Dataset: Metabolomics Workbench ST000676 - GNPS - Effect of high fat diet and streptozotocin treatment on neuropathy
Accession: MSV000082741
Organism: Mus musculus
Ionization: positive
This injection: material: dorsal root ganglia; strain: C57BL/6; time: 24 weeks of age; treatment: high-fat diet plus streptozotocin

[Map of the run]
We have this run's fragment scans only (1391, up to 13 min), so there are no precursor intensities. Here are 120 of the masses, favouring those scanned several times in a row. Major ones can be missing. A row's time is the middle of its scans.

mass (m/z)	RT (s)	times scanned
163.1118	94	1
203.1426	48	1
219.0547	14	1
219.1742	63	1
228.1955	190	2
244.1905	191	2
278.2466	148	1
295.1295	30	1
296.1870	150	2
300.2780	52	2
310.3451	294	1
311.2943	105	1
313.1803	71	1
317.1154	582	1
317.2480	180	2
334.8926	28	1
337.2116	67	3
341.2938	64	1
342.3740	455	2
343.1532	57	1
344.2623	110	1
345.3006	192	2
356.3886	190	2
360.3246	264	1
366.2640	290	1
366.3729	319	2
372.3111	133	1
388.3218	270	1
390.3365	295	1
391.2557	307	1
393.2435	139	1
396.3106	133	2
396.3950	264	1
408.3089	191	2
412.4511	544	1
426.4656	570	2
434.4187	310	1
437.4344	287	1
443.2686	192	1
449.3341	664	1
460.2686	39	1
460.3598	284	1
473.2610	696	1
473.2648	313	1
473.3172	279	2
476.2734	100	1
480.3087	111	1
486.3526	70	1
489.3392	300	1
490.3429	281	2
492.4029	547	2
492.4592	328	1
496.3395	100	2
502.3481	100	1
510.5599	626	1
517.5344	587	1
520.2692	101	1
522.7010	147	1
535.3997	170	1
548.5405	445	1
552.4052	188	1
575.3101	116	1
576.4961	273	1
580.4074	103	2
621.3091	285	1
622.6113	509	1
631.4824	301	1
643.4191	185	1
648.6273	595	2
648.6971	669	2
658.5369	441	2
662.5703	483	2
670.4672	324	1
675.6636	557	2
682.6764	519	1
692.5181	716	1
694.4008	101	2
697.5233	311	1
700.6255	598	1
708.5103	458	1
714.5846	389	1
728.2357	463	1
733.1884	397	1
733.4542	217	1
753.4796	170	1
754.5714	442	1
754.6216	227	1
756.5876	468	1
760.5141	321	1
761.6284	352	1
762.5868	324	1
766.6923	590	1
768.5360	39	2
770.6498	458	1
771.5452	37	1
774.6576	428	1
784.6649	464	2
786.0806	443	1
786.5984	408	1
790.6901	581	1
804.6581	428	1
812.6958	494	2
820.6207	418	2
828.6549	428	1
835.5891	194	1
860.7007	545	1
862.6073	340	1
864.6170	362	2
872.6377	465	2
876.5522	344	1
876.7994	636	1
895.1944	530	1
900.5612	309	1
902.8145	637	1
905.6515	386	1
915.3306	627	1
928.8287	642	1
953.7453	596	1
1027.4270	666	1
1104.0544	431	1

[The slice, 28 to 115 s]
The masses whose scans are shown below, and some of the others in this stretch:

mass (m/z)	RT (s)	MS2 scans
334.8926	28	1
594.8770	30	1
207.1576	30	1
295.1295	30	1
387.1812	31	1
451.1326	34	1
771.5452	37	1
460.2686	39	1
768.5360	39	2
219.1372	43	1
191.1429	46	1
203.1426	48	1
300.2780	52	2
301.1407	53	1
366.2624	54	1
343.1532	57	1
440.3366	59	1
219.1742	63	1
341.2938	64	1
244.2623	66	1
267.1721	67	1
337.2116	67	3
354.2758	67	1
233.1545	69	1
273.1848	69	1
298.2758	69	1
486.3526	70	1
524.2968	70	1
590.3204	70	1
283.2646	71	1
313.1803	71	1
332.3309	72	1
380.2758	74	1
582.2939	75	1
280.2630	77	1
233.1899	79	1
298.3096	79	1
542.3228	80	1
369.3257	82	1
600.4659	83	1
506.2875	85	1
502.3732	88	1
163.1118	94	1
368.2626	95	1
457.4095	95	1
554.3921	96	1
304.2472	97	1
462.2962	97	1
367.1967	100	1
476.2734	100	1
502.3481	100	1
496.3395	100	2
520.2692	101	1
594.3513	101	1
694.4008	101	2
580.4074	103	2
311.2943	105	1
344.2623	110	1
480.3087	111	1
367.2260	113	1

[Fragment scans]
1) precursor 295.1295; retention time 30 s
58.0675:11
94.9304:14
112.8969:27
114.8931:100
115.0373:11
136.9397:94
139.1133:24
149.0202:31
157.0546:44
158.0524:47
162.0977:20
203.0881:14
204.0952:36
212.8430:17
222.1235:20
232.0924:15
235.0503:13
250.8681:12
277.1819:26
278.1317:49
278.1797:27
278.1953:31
No confident match or formula.

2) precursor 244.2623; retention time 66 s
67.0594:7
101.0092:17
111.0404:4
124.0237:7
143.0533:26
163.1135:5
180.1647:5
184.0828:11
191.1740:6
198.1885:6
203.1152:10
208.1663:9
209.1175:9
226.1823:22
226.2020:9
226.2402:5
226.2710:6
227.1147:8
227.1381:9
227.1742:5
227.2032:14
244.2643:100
Tentative composition C15H34NO+.

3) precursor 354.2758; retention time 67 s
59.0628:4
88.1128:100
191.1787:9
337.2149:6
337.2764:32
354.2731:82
Ranked ion formulas (unconfirmed): C24H36NO+, score 0.28. By mass alone: 88.1128 C5H14N+.

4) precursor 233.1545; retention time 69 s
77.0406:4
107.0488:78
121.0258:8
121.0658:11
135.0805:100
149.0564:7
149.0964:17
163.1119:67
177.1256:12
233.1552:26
Tentative composition C15H21O2+. This scan alone may not settle the call. Confidence 0.57.
Annotated peaks: 107.0488 C7H7O+ (loss of C8H14O) | 121.0658 C8H9O+ (loss of C7H12O) | 135.0805 C9H11O+ (loss of C6H10O) | 149.0964 C10H13O+ (loss of C5H8O) | 163.1119 C11H15O+ (loss of C4H6O) | 233.1552 precursor

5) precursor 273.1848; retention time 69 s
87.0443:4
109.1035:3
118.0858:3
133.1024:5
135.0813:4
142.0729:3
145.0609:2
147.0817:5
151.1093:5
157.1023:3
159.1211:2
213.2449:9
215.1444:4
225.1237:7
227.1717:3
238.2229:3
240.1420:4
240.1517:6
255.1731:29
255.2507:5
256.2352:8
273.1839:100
Tentatively Galaxolidone, CC1COC(=O)c2cc3c(cc21)C(C)(C)C(C)C3(C)C (C18H24O2, [M+H]+). Confidence 0.53.
Possible structures for C18H24O2 [M+H]+ (probability): Galaxolidone, CC1COC(=O)c2cc3c(cc21)C(C)(C)C(C)C3(C)C, p=53% | other, p=47%
Annotated peaks: 87.0443 C4H7O2+ (loss of C14H18) | 133.1024 C10H13+ (loss of C8H12O2) | 135.0813 C9H11O+ (loss of C9H14O) | 147.0817 C10H11O+ (loss of C8H14O) | 157.1023 C12H13+ (loss of C6H12O2) | 215.1444 C15H19O+ (loss of C3H6O) | 240.1517 C17H20O+• | 255.1731 C18H23O+ (loss of H2O) | 273.1839 precursor

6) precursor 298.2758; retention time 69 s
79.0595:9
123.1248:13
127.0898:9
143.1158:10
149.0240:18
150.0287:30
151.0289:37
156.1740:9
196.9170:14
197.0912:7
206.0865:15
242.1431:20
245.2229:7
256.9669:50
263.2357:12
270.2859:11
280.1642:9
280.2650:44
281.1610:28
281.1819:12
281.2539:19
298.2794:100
Tentative composition C18H36NO2+. This scan alone may not settle the call.

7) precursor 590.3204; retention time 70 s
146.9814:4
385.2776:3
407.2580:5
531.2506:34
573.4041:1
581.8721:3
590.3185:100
A weak lead: LPC 22:6, C30H50NO7P, [M+Na]+. Confidence 0.63.
Annotated peaks: 146.9814 C2H5NaO4P+ | 531.2506 C27H41NaO7P+ (loss of C3H9N) | 590.3185 precursor

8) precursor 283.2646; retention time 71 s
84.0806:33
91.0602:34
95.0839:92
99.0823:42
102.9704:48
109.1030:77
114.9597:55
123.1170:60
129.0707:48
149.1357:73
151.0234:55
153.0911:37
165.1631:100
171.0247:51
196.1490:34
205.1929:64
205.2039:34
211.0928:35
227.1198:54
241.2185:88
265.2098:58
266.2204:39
Mass differences fit C3H6 to 241.2185. By mass alone: 123.1170 C9H15+.

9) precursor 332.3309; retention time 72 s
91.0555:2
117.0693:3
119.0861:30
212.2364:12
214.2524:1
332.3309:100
Composition C23H42N+; not identified further. Confidence 1.00. Likely class: Benzene and substituted derivatives.
Annotated peaks: 91.0555 C7H7+ | 117.0693 C9H9+ | 119.0861 C9H11+ | 212.2364 C14H30N+ (loss of C9H12) | 214.2524 C14H32N+ (loss of C9H10) | 332.3309 precursor

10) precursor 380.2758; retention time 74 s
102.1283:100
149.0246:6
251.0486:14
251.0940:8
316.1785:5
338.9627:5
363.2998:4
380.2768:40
Ranked ion formulas (unconfirmed): C22H38NO4+, score 0.09. By mass alone: 102.1283 C6H16N+.

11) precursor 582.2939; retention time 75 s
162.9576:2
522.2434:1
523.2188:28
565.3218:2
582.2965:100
Likely the lipid LPC 20:4 (C28H50NO7P, [M+K]+). This ion alone may not settle the call. Confidence 0.90.
Annotated peaks: 523.2188 C25H41KO7P+ (loss of C3H9N) | 582.2965 precursor

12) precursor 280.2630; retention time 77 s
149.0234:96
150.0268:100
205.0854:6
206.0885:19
Tentative composition C18H34NO+. This ion alone may not settle the call. Much of the strong signal is not assigned to this ion.

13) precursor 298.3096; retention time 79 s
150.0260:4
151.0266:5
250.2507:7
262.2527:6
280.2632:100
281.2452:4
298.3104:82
Tentative composition C19H40NO+. The call may need more than this one scan.

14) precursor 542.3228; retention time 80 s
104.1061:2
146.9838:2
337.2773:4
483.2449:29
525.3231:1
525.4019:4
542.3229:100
Tentative composition C26H50NNaO7P+. This scan alone may not settle the call.

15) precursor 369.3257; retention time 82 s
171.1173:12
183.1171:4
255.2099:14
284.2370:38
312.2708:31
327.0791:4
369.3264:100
Ion C25H41N2+, likely [M+H]+ of C25H40N2; structure open. Confidence 0.89.
Annotated peaks: 171.1173 C13H15+ (loss of C12H26N2) | 183.1171 C14H15+ (loss of C11H26N2) | 255.2099 C19H27+ (loss of C6H14N2) | 284.2370 C20H30N+ (loss of C5H11N) | 312.2708 C22H34N+ (loss of C3H7N) | 369.3264 precursor

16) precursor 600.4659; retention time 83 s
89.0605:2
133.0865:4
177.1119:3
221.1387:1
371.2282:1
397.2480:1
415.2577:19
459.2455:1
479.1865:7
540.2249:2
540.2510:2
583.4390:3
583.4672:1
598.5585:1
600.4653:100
Composition C30H66NO10+; not identified further.

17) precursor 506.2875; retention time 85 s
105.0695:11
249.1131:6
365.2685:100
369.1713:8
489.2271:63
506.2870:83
Tentative composition C24H45NO8P+. Confidence 0.69. Likely class: Glycerophospholipids.
Annotated peaks: 105.0695 C8H9+ | 249.1131 C14H17O4+ | 365.2685 C22H37O4+ (loss of C2H8NO4P) | 506.2870 precursor

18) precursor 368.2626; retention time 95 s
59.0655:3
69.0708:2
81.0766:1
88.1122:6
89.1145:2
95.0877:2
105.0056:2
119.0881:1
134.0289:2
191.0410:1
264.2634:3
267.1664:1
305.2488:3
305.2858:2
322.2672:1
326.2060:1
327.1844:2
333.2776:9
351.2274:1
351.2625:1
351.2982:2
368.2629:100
By mass alone: 88.1122 C5H14N+, 69.0708 C5H9+.

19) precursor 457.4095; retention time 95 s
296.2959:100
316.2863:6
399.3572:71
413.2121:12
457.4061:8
Ranked ion formulas (unconfirmed): C25H53N4O3+, score 0.47.

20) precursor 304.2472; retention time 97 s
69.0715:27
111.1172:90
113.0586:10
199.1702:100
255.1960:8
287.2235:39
Composition C16H34NO4+; not identified further. Confidence 1.00. Likely class: Carboxylic acids and derivatives.
Annotated peaks: 111.1172 C8H15+ (loss of C8H19NO4) | 113.0586 C6H9O2+ | 199.1702 C12H23O2+ (loss of C4H11NO2) | 255.1960 C15H27O3+ | 287.2235 C16H31O4+ (loss of NH3)

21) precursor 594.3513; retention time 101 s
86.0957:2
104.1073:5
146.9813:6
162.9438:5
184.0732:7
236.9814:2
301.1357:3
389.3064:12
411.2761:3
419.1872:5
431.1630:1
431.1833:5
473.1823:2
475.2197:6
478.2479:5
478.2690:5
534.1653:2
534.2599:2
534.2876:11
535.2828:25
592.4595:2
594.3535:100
Lipid LPC 22:4 (C30H54NO7P, [M+Na]+); chains and positions are not fixed. This ion alone may not settle the call. Confidence 0.93.
Annotated peaks: 86.0957 C5H12N+ | 104.1073 C5H14NO+ | 146.9813 C2H5NaO4P+ | 162.9438 C3O6P+ | 389.3064 C25H41O3+ | 478.2690 C24H42NNaO5P+ (loss of C6H12O2) | 535.2828 C27H45NaO7P+ (loss of C3H9N) | 594.3535 precursor

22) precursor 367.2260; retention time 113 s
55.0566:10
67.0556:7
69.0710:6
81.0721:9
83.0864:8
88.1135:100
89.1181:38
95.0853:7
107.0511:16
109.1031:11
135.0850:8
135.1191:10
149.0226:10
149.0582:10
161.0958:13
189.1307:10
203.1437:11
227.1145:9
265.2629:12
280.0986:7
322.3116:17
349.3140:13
By mass alone: 95.0853 C7H11+, 83.0864 C6H11+, 69.0710 C5H9+.

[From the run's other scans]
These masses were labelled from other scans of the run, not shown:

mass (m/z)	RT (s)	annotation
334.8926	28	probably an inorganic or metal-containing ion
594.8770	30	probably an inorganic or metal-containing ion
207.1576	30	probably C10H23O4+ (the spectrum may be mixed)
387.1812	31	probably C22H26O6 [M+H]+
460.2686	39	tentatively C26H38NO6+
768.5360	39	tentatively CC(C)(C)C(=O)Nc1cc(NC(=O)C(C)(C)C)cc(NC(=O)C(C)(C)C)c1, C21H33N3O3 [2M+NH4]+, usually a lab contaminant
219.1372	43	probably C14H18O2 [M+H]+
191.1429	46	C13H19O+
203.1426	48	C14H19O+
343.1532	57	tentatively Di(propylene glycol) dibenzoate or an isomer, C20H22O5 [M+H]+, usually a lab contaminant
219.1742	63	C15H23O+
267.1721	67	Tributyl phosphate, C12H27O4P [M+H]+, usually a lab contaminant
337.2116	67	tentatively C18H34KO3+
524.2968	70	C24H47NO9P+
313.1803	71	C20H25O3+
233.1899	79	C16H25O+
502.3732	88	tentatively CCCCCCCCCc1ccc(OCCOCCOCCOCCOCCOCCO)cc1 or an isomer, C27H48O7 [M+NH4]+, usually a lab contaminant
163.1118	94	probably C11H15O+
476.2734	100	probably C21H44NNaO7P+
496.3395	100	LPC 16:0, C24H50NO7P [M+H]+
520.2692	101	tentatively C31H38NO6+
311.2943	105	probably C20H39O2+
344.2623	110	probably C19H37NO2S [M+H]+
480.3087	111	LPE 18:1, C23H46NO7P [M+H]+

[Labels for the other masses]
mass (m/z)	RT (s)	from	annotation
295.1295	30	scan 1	unlabelled
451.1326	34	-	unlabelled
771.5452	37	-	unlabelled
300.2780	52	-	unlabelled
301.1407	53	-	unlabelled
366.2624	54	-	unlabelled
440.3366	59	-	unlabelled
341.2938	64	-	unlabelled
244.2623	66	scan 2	tentatively C15H34NO+
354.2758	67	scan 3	unlabelled
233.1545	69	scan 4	tentatively C15H21O2+
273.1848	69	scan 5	tentatively Galaxolidone, C18H24O2 [M+H]+, usually a lab contaminant
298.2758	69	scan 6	tentatively C18H36NO2+
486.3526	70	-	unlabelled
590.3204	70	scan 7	tentatively LPC 22:6, C30H50NO7P [M+Na]+
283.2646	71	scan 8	unlabelled
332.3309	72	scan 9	C23H42N+
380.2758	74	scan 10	unlabelled
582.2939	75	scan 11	likely LPC 20:4, C28H50NO7P [M+K]+
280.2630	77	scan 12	tentatively C18H34NO+ (the spectrum may be mixed)
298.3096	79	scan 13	tentatively C19H40NO+
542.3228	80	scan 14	tentatively C26H50NNaO7P+
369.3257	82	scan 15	probably C25H40N2 [M+H]+
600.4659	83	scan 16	probably C30H66NO10+
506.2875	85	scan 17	tentatively C24H45NO8P+
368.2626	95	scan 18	unlabelled
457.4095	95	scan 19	unlabelled
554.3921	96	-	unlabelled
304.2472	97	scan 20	C16H34NO4+
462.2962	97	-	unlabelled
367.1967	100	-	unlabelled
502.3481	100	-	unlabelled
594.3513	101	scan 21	likely LPC 22:4, C30H54NO7P [M+Na]+
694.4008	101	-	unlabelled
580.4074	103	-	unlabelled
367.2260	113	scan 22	unlabelled